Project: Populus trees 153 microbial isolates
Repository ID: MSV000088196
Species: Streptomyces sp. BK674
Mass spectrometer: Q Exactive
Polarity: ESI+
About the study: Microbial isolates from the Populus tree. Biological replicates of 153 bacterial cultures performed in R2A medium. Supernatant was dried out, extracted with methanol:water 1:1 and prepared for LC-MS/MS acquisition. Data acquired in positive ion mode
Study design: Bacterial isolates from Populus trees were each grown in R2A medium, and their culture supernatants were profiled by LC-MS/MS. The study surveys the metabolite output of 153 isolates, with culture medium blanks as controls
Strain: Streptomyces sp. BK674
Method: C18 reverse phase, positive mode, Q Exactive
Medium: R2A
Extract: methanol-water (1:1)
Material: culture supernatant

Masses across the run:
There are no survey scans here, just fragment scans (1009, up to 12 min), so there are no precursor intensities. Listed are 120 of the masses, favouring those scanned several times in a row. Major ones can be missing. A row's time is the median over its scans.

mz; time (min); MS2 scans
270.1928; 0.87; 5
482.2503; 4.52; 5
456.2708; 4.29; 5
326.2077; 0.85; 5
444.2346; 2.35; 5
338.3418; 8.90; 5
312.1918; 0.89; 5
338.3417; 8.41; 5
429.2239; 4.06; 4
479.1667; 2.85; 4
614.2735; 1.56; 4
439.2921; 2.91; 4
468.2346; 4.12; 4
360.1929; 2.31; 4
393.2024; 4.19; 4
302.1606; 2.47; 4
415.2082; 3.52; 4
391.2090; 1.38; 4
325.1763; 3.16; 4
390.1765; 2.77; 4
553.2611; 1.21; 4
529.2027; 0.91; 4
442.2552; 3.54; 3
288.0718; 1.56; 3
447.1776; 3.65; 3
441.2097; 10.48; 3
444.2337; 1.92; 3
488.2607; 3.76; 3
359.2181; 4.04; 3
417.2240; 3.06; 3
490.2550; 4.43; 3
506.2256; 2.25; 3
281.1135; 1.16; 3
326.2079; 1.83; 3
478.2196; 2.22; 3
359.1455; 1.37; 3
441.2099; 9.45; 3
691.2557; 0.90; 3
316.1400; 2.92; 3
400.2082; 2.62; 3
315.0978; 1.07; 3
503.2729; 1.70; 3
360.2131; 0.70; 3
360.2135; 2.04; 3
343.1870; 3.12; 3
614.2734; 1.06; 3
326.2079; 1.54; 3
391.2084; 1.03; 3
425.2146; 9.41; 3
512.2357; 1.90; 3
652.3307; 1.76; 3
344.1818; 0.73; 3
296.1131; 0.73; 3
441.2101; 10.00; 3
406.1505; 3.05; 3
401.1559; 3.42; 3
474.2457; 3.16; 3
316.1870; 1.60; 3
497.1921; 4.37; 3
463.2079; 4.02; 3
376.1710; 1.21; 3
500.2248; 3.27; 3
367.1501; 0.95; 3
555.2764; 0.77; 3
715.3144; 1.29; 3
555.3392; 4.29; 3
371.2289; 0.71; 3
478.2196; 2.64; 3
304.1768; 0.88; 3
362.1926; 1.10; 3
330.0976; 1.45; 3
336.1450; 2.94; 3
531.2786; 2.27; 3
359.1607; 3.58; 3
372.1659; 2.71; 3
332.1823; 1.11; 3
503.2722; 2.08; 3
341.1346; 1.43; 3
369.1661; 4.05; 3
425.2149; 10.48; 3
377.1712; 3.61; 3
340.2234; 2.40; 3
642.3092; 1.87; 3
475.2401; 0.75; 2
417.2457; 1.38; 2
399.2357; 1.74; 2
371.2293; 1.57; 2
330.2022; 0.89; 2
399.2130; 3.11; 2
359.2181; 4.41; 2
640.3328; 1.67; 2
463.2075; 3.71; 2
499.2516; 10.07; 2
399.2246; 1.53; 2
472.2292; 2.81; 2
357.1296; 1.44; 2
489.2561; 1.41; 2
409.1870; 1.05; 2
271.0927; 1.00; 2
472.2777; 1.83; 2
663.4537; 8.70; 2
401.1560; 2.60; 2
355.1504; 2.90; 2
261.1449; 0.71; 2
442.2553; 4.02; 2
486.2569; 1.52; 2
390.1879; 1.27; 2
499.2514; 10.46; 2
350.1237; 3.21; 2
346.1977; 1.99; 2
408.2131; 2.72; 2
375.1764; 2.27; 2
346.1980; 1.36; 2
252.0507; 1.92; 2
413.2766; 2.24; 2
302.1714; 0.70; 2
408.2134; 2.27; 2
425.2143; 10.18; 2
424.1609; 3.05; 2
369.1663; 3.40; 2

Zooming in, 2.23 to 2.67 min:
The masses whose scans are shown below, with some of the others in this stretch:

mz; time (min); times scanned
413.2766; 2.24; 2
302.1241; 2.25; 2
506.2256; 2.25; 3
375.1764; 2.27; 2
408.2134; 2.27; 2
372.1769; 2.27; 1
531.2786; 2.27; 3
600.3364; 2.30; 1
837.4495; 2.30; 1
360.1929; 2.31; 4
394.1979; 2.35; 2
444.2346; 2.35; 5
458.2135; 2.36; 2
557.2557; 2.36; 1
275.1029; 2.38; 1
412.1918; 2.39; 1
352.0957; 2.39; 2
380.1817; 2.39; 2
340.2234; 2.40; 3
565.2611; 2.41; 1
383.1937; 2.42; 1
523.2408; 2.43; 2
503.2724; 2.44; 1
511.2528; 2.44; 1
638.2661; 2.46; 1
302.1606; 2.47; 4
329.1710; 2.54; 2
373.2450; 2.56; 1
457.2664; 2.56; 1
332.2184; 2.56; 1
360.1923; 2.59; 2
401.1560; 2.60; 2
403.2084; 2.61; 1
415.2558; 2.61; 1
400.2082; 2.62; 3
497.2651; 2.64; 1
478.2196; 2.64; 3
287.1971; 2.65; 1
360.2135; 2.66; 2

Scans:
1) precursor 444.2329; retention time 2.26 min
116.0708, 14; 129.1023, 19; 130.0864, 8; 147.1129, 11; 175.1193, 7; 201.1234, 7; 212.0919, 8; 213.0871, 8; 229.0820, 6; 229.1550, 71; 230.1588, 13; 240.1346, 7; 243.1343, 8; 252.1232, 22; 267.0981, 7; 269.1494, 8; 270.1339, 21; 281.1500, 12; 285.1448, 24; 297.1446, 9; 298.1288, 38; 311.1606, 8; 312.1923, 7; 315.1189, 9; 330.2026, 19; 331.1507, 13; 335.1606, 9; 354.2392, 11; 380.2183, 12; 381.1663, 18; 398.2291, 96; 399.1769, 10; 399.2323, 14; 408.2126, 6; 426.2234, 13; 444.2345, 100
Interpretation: Ion C20H34N3O8+, likely [M+H]+ of C20H33N3O8; structure open.
Assigned peaks:
116.0708: C5H10NO2+
130.0864: C6H12NO2+
147.1129: C6H15N2O2+
201.1234: C9H17N2O3+
212.0919: C10H14NO4+
213.0871: C9H13N2O4+
229.0820: C9H13N2O5+
229.1550: C11H21N2O3+
240.1346: C11H18N3O3+
243.1343: C11H19N2O4+
252.1232: C13H18NO4+
267.0981: C12H15N2O5+
269.1494: C13H21N2O4+
270.1339: C13H20NO5+
281.1500: C14H21N2O4+
285.1448: C13H21N2O5+
297.1446: C14H21N2O5+
298.1288: C14H20NO6+
311.1606: C15H23N2O5+
312.1923: C15H26N3O4+
315.1189: C13H19N2O7+
330.2026: C15H28N3O5+
331.1507: C14H23N2O7+
335.1606: C17H23N2O5+
354.2392: C18H32N3O4+ (loss of C2H2O4)
380.2183: C19H30N3O5+ (loss of CH2O2 + H2O)
381.1663: C18H25N2O7+
398.2291: C19H32N3O6+ (loss of CH2O2)
399.1769: C18H27N2O8+ (loss of C2H7N)
408.2126: C20H30N3O6+ (loss of 2 H2O)
426.2234: C20H32N3O7+ (loss of H2O)
444.2345: C20H34N3O8+ precursor

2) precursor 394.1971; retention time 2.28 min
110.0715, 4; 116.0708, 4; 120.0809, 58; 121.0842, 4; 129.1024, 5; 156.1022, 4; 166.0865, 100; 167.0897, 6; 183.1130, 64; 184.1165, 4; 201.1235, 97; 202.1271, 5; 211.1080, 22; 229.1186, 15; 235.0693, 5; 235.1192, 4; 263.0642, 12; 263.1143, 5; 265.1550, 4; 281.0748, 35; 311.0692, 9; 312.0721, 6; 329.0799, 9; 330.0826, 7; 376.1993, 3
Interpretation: Ion C19H28N3O6+, likely [M+H]+ of C19H27N3O6; structure open. Class: Polypeptides.
Assigned peaks:
110.0715: C5H8N3+
116.0708: C5H10NO2+
166.0865: C9H12NO2+
183.1130: C9H15N2O2+
201.1235: C9H17N2O3+
211.1080: C10H15N2O3+
229.1186: C10H17N2O4+
265.1550: C14H21N2O3+
Chance of each structure for C19H27N3O6 [M+H]+:
Glu-Val-Phe, CC(C)C(NC(=O)C(N)CCC(=O)O)C(=O)NC(Cc1ccccc1)C(=O)O, p=0.11
something else, p=0.89

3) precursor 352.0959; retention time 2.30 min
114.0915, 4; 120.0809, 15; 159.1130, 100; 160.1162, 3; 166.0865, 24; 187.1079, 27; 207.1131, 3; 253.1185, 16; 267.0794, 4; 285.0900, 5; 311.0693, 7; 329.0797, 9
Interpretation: Ranked ion formulas (unconfirmed): C15H18N3O5S+, score 0.59. If right, neutral C15H17N3O5S, [M+H]+. Assuming C15H18N3O5S+: fragments: 311.0693 C13H15N2O5S+, 285.0900 C12H17N2O4S+, 267.0794 C12H15N2O3S+, 253.1185 C12H17N2O4+, 166.0865 C9H12NO2+. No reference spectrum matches.

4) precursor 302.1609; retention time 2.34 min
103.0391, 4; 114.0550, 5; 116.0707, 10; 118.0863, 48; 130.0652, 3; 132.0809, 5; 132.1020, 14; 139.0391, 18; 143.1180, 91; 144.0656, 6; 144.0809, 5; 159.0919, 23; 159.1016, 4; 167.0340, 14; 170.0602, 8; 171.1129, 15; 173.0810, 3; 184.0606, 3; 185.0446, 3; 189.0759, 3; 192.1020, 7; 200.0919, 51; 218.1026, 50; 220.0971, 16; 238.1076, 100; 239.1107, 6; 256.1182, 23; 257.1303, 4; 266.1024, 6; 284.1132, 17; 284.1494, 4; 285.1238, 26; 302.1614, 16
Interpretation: Ion formula probably C14H24NO6+. A better scan would help confirm this.
Assigned peaks:
103.0391: C4H7O3+
114.0550: C5H8NO2+
116.0707: C5H10NO2+
118.0863: C5H12NO2+
132.0809: C9H10N+
132.1020: C6H14NO2+
139.0391: C7H7O3+
144.0656: C6H10NO3+
144.0809: C10H10N+
159.1016: C8H15O3+
170.0602: C11H8NO+
192.1020: C11H14NO2+
200.0919: C9H14NO4+
218.1026: C9H16NO5+ (loss of C5H8O)
220.0971: C12H14NO3+
238.1076: C12H16NO4+
256.1182: C12H18NO5+ (loss of C2H6O)
302.1614: C14H24NO6+ precursor

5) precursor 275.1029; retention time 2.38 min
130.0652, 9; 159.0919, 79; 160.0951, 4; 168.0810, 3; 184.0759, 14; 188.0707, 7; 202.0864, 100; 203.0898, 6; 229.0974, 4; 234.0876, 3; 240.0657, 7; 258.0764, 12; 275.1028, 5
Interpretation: Ion C14H15N2O4+, likely [M+H]+ of C14H14N2O4; structure open.
Assigned peaks:
130.0652: C9H8N+
159.0919: C10H11N2+
184.0759: C12H10NO+ (loss of C2H5NO3)
188.0707: C11H10NO2+ (loss of C3H5NO2)
202.0864: C12H12NO2+ (loss of C2H3NO2)
229.0974: C13H13N2O2+ (loss of CH2O2)
240.0657: C14H10NO3+ (loss of H2O + NH3)
258.0764: C14H12NO4+ (loss of NH3)
275.1028: C14H15N2O4+ precursor
Chance of each structure for C14H14N2O4 [M+H]+:
CC1(C(=O)O)NC(C(=O)O)Cc2c1[nH]c1ccccc21, p=0.31
O=C(O)CC1NC(C(=O)O)Cc2c1[nH]c1ccccc21 (in silico), p=0.09
3-(1H-indol-3-yl)-2-(2-oxopropanoylamino)propanoic acid, CC(=O)C(=O)NC(Cc1c[nH]c2ccccc12)C(=O)O (in silico), p=0.03
something else, p=0.57

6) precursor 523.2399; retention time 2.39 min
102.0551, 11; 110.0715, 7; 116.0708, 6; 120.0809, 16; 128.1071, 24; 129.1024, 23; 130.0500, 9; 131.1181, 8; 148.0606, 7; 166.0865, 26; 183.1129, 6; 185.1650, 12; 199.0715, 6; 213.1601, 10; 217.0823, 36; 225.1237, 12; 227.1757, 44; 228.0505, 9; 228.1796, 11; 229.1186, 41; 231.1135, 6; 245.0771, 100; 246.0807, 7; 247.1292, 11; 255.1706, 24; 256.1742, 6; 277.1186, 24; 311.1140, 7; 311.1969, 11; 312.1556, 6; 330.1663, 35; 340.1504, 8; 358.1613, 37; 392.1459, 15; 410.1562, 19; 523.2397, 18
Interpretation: Ion C24H35N4O9+, likely [M+H]+ of C24H34N4O9; structure open.
Assigned peaks:
102.0551: C4H8NO2+
110.0715: C5H8N3+
116.0708: C5H10NO2+
128.1071: C7H14NO+
130.0500: C5H8NO3+
131.1181: C6H15N2O+
148.0606: C5H10NO4+
166.0865: C9H12NO2+
183.1129: C9H15N2O2+
185.1650: C10H21N2O+
199.0715: C8H11N2O4+
213.1601: C11H21N2O2+
217.0823: C8H13N2O5+
225.1237: C11H17N2O3+
227.1757: C12H23N2O2+
228.0505: C9H10NO6+
229.1186: C10H17N2O4+
231.1135: C13H15N2O2+
245.0771: C9H13N2O6+
247.1292: C10H19N2O5+
255.1706: C13H23N2O3+
277.1186: C14H17N2O4+
311.1140: C15H19O7+
311.1969: C16H27N2O4+
312.1556: C14H22N3O5+
330.1663: C14H24N3O6+
340.1504: C15H22N3O6+
358.1613: C15H24N3O7+
392.1459: C18H22N3O7+
410.1562: C18H24N3O8+
523.2397: C24H35N4O9+ precursor

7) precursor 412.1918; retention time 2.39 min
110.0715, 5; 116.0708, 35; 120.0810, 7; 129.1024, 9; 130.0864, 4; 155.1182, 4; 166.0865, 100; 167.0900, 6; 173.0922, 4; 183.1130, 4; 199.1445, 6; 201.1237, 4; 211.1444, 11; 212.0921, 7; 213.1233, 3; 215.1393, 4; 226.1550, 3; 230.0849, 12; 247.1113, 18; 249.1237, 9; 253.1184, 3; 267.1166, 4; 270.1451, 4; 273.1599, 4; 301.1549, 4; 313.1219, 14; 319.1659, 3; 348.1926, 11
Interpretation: Ion C19H30N3O5S+, likely [M+H]+ of C19H29N3O5S; structure open. Class: Polypeptides.
Assigned peaks:
110.0715: C5H8N3+
116.0708: C5H10NO2+
130.0864: C6H12NO2+
155.1182: C8H15N2O+
166.0865: C9H12NO2+
173.0922: C7H13N2O3+
199.1445: C10H19N2O2+
211.1444: C11H19N2O2+
212.0921: C10H14NO4+
215.1393: C10H19N2O3+
230.0849: C10H16NO3S+
249.1237: C13H17N2O3+
273.1599: C16H21N2O2+
301.1549: C17H21N2O3+
313.1219: C14H21N2O4S+ (loss of C5H9NO)
348.1926: C18H26N3O4+ (loss of CH4OS)
Chance of each structure for C19H29N3O5S [M+H]+:
CC(C)C(N)C(=O)NC(CCS(C)=O)C(=O)NC(Cc1ccccc1)C(=O)O (in silico), p=0.10
something else, p=0.90

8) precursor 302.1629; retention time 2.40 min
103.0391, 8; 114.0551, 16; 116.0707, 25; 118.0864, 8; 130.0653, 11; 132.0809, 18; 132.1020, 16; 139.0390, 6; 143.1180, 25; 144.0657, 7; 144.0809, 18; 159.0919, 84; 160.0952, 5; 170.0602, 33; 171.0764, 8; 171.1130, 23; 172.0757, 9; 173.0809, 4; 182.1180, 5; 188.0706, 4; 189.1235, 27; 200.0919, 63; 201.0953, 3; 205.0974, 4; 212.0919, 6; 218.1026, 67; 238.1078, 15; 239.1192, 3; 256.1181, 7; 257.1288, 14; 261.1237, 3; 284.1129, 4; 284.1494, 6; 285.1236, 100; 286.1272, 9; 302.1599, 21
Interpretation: Low-mass fragments fit 171.1130 C8H15N2O2+, 159.0919 C10H11N2+, 144.0809 C10H10N+, 143.1180 C7H15N2O+, 132.1020 C6H14NO2+, 132.0809 C9H10N+, 130.0653 C9H8N+, 118.0864 C5H12NO2+, 116.0707 C5H10NO2+, 114.0551 C5H8NO2+. Commonly read as 159.0919 (tryptophan immonium), though other structures fit. No formula scored well. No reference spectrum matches.

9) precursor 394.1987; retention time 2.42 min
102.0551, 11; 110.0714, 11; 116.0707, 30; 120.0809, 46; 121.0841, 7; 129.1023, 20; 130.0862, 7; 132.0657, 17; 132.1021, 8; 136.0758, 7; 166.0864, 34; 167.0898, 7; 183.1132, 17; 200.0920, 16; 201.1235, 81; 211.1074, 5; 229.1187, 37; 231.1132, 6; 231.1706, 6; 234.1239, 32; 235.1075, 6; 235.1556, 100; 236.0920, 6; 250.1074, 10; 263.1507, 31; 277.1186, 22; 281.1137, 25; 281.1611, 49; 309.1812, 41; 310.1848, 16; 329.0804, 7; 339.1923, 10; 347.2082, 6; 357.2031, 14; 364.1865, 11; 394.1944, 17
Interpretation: Ion formula probably C19H28N3O6+. A better scan would help confirm this.
Assigned peaks:
102.0551: C4H8NO2+
110.0714: C5H8N3+
116.0707: C5H10NO2+
130.0862: C6H12NO2+
132.0657: C5H10NO3+
132.1021: C6H14NO2+
136.0758: C8H10NO+
166.0864: C9H12NO2+
183.1132: C9H15N2O2+
200.0920: C9H14NO4+
201.1235: C9H17N2O3+
211.1074: C10H15N2O3+
229.1187: C10H17N2O4+
231.1132: C13H15N2O2+
231.1706: C11H23N2O3+
234.1239: C12H16N3O2+
235.1075: C12H15N2O3+
236.0920: C12H14NO4+
250.1074: C13H16NO4+
277.1186: C14H17N2O4+
281.1137: C13H17N2O5+
309.1812: C16H25N2O4+ (loss of C3H3NO2)
339.1923: C17H27N2O5+ (loss of C2HNO)
364.1865: C18H26N3O5+ (loss of CH2O)
394.1944: C19H28N3O6+ precursor

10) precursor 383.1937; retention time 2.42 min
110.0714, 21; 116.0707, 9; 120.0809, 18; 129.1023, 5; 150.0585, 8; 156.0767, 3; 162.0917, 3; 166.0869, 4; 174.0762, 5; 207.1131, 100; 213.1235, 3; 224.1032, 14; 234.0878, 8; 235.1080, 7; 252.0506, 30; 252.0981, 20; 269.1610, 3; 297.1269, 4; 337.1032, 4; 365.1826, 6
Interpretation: Ion C17H27N4O6+, likely [M+H]+ of C17H26N4O6; structure open. Class: Carboxylic acids and derivatives.
Assigned peaks:
110.0714: C5H8N3+
116.0707: C5H10NO2+
166.0869: C9H12NO2+
174.0762: C7H12NO4+
207.1131: C11H15N2O2+
224.1032: C10H14N3O3+
234.0878: C11H12N3O3+
235.1080: C12H15N2O3+
252.0506: C11H10NO6+
252.0981: C11H14N3O4+
365.1826: C17H25N4O5+ (loss of H2O)

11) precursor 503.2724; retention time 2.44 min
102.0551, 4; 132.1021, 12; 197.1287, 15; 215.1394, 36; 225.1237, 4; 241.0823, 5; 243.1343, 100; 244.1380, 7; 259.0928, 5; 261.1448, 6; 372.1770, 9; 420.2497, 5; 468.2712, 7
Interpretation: [M+H]+ of C22H38N4O9; a weak lead is CC(C)CC(N)C(=O)NC(CCC(=O)O)C(=O)NC(CCC(=O)O)C(=O)NC(CC(C)C)C(=O)O or something close to it. Class: Polypeptides.
Assigned peaks:
102.0551: C4H8NO2+
132.1021: C6H14NO2+
197.1287: C10H17N2O2+
215.1394: C10H19N2O3+
241.0823: C10H13N2O5+
243.1343: C11H19N2O4+
259.0928: C10H15N2O6+
261.1448: C11H21N2O5+
372.1770: C16H26N3O7+
Chance of each structure for C22H38N4O9 [M+H]+:
CC(C)CC(N)C(=O)NC(CCC(=O)O)C(=O)NC(CCC(=O)O)C(=O)NC(CC(C)C)C(=O)O, p=0.16
something else, p=0.84

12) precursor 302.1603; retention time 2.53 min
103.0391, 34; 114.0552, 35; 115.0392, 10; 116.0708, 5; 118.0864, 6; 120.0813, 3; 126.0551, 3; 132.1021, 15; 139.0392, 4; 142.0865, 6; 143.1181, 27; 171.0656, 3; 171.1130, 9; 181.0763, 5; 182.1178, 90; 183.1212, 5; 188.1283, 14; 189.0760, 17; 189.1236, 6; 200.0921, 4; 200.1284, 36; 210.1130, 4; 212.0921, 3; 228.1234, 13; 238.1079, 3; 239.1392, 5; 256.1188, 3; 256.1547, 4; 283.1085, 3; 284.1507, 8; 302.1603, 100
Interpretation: Ion formula probably C14H24NO6+.
Assigned peaks:
103.0391: C4H7O3+
114.0552: C5H8NO2+
115.0392: C5H7O3+
116.0708: C5H10NO2+
118.0864: C5H12NO2+
132.1021: C6H14NO2+
139.0392: C7H7O3+
142.0865: C7H12NO2+
182.1178: C10H16NO2+
188.1283: C9H18NO3+
189.0760: C8H13O5+
200.1284: C10H18NO3+
210.1130: C11H16NO3+ (loss of C3H8O3)
228.1234: C11H18NO4+ (loss of C3H6O2)
256.1547: C13H22NO4+ (loss of CH2O2)
302.1603: C14H24NO6+ precursor

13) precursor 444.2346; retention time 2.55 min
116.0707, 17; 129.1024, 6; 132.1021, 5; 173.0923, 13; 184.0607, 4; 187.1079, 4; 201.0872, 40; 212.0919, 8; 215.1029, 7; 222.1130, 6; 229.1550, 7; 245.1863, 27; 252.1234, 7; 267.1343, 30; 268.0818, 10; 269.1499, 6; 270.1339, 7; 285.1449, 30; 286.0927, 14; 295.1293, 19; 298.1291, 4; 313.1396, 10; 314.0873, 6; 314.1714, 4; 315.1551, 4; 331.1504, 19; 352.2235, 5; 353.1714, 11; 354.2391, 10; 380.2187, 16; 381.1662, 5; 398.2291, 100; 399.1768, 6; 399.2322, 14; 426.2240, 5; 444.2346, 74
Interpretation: Ion C20H34N3O8+, likely [M+H]+ of C20H33N3O8; structure open. Class: Carboxylic acids and derivatives. A better scan would help confirm this.
Assigned peaks:
116.0707: C5H10NO2+
132.1021: C6H14NO2+
173.0923: C7H13N2O3+
184.0607: C8H10NO4+
187.1079: C8H15N2O3+
201.0872: C8H13N2O4+
212.0919: C10H14NO4+
215.1029: C9H15N2O4+
222.1130: C12H16NO3+
229.1550: C11H21N2O3+
245.1863: C12H25N2O3+
252.1234: C13H18NO4+
267.1343: C13H19N2O4+
268.0818: C12H14NO6+
269.1499: C13H21N2O4+
270.1339: C13H20NO5+
285.1449: C13H21N2O5+
286.0927: C12H16NO7+
295.1293: C14H19N2O5+
298.1291: C14H20NO6+
313.1396: C14H21N2O6+
314.0873: C13H16NO8+
314.1714: C14H24N3O5+
331.1504: C14H23N2O7+
352.2235: C18H30N3O4+ (loss of C2H4O4)
353.1714: C17H25N2O6+ (loss of C3H9NO2)
354.2391: C18H32N3O4+ (loss of C2H2O4)
380.2187: C19H30N3O5+ (loss of CH2O2 + H2O)
381.1662: C18H25N2O7+
398.2291: C19H32N3O6+ (loss of CH2O2)
399.1768: C18H27N2O8+ (loss of C2H7N)
426.2240: C20H32N3O7+ (loss of H2O)
444.2346: C20H34N3O8+ precursor

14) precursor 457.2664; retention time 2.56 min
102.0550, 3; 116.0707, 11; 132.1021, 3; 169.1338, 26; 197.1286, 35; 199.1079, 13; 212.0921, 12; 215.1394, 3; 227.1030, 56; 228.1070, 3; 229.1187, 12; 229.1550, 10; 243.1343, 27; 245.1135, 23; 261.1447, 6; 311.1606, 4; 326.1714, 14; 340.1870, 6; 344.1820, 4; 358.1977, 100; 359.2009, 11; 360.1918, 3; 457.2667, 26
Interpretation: Ion C21H37N4O7+, likely [M+H]+ of C21H36N4O7; structure open.
Assigned peaks:
116.0707: C5H10NO2+
169.1338: C9H17N2O+
197.1286: C10H17N2O2+
199.1079: C9H15N2O3+
212.0921: C10H14NO4+
227.1030: C10H15N2O4+
229.1187: C10H17N2O4+
229.1550: C11H21N2O3+
243.1343: C11H19N2O4+
245.1135: C10H17N2O5+
261.1447: C11H21N2O5+
326.1714: C15H24N3O5+
340.1870: C16H26N3O5+
358.1977: C16H28N3O6+ (loss of C5H9NO)
457.2667: C21H37N4O7+ precursor

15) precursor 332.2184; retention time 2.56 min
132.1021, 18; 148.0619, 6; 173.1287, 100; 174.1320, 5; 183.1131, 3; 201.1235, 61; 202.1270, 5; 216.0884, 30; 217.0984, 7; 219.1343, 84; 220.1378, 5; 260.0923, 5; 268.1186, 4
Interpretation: Ion C15H30N3O5+, likely [M+H]+ of C15H29N3O5; structure open. Class: Carboxylic acids and derivatives.
Assigned peaks:
132.1021: C6H14NO2+
173.1287: C8H17N2O2+
201.1235: C9H17N2O3+
219.1343: C9H19N2O4+
Chance of each structure for C15H29N3O5 [M+H]+:
Ser-Leu-Leu, CC(C)CC(NC(=O)C(CC(C)C)NC(=O)C(N)CO)C(=O)O, p=0.23
Ser-Leu-Ile, CCC(C)C(NC(=O)C(CC(C)C)NC(=O)C(N)CO)C(=O)O, p=0.09
Ser-Ile-Leu, CCC(C)C(NC(=O)C(N)CO)C(=O)NC(CC(C)C)C(=O)O, p=0.07
Ser-Ile-Ile, CCC(C)C(NC(=O)C(NC(=O)C(N)CO)C(C)CC)C(=O)O, p=0.05
something else, p=0.56

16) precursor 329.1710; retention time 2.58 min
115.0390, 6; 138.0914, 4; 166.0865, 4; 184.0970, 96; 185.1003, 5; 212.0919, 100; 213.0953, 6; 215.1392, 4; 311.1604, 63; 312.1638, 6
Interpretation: Ion C15H25N2O6+, likely [M+H]+ of C15H24N2O6; structure open. Class: Carboxylic acids and derivatives.
Assigned peaks:
115.0390: C5H7O3+
138.0914: C8H12NO+
166.0865: C9H12NO2+
184.0970: C9H14NO3+
212.0919: C10H14NO4+
311.1604: C15H23N2O5+ (loss of H2O)
Chance of each structure for C15H24N2O6 [M+H]+:
CC(C)C(NC(=O)C1CCCN1C(=O)CCCC(=O)O)C(=O)O (in silico), p=0.21
something else, p=0.79

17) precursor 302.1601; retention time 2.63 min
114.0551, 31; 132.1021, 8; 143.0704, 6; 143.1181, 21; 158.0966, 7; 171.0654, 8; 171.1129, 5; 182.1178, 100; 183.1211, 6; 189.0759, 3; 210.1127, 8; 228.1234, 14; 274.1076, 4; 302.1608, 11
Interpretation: Ion C14H24NO6+, likely [M+H]+ of C14H23NO6; structure open.
Assigned peaks:
114.0551: C5H8NO2+
132.1021: C6H14NO2+
143.0704: C7H11O3+
158.0966: C11H12N+
171.0654: C8H11O4+
182.1178: C10H16NO2+
210.1127: C11H16NO3+ (loss of C3H8O3)
228.1234: C11H18NO4+ (loss of C3H6O2)
302.1608: C14H24NO6+ precursor

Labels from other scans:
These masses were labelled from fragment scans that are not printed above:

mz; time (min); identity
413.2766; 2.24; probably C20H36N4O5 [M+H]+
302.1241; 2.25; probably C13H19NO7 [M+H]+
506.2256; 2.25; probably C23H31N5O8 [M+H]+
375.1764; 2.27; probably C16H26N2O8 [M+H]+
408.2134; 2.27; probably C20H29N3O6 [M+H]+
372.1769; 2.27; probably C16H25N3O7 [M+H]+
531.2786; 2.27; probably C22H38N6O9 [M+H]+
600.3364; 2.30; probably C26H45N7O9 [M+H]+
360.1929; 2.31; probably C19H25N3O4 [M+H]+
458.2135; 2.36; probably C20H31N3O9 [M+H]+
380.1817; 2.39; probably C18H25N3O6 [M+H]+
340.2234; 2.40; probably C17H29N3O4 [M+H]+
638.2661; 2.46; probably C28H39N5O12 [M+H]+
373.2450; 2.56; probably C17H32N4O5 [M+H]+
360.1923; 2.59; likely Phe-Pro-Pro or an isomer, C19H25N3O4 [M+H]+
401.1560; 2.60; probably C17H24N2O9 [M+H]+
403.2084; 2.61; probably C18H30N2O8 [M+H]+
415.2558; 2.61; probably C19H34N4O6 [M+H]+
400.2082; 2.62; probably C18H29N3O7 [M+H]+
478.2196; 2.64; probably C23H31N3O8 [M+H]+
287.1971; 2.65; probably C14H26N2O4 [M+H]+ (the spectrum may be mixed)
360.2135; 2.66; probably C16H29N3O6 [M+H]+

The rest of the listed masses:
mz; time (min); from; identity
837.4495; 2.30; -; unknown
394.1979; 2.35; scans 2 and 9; probably C19H27N3O6 [M+H]+
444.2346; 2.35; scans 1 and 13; probably C20H33N3O8 [M+H]+
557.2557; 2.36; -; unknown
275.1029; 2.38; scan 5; probably C14H14N2O4 [M+H]+
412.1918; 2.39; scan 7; probably C19H29N3O5S [M+H]+
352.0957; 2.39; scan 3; unknown
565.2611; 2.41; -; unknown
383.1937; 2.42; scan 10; probably C17H26N4O6 [M+H]+
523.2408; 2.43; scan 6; probably C24H34N4O9 [M+H]+
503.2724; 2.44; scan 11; tentatively CC(C)CC(N)C(=O)NC(CCC(=O)O)C(=O)NC(CCC(=O)O)C(=O)NC(CC(C)C)C(=O)O or an isomer, C22H38N4O9 [M+H]+
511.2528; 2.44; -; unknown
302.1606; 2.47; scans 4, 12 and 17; probably C14H23NO6 [M+H]+
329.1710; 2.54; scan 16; probably C15H24N2O6 [M+H]+
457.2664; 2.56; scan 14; probably C21H36N4O7 [M+H]+
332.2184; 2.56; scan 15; probably C15H29N3O5 [M+H]+
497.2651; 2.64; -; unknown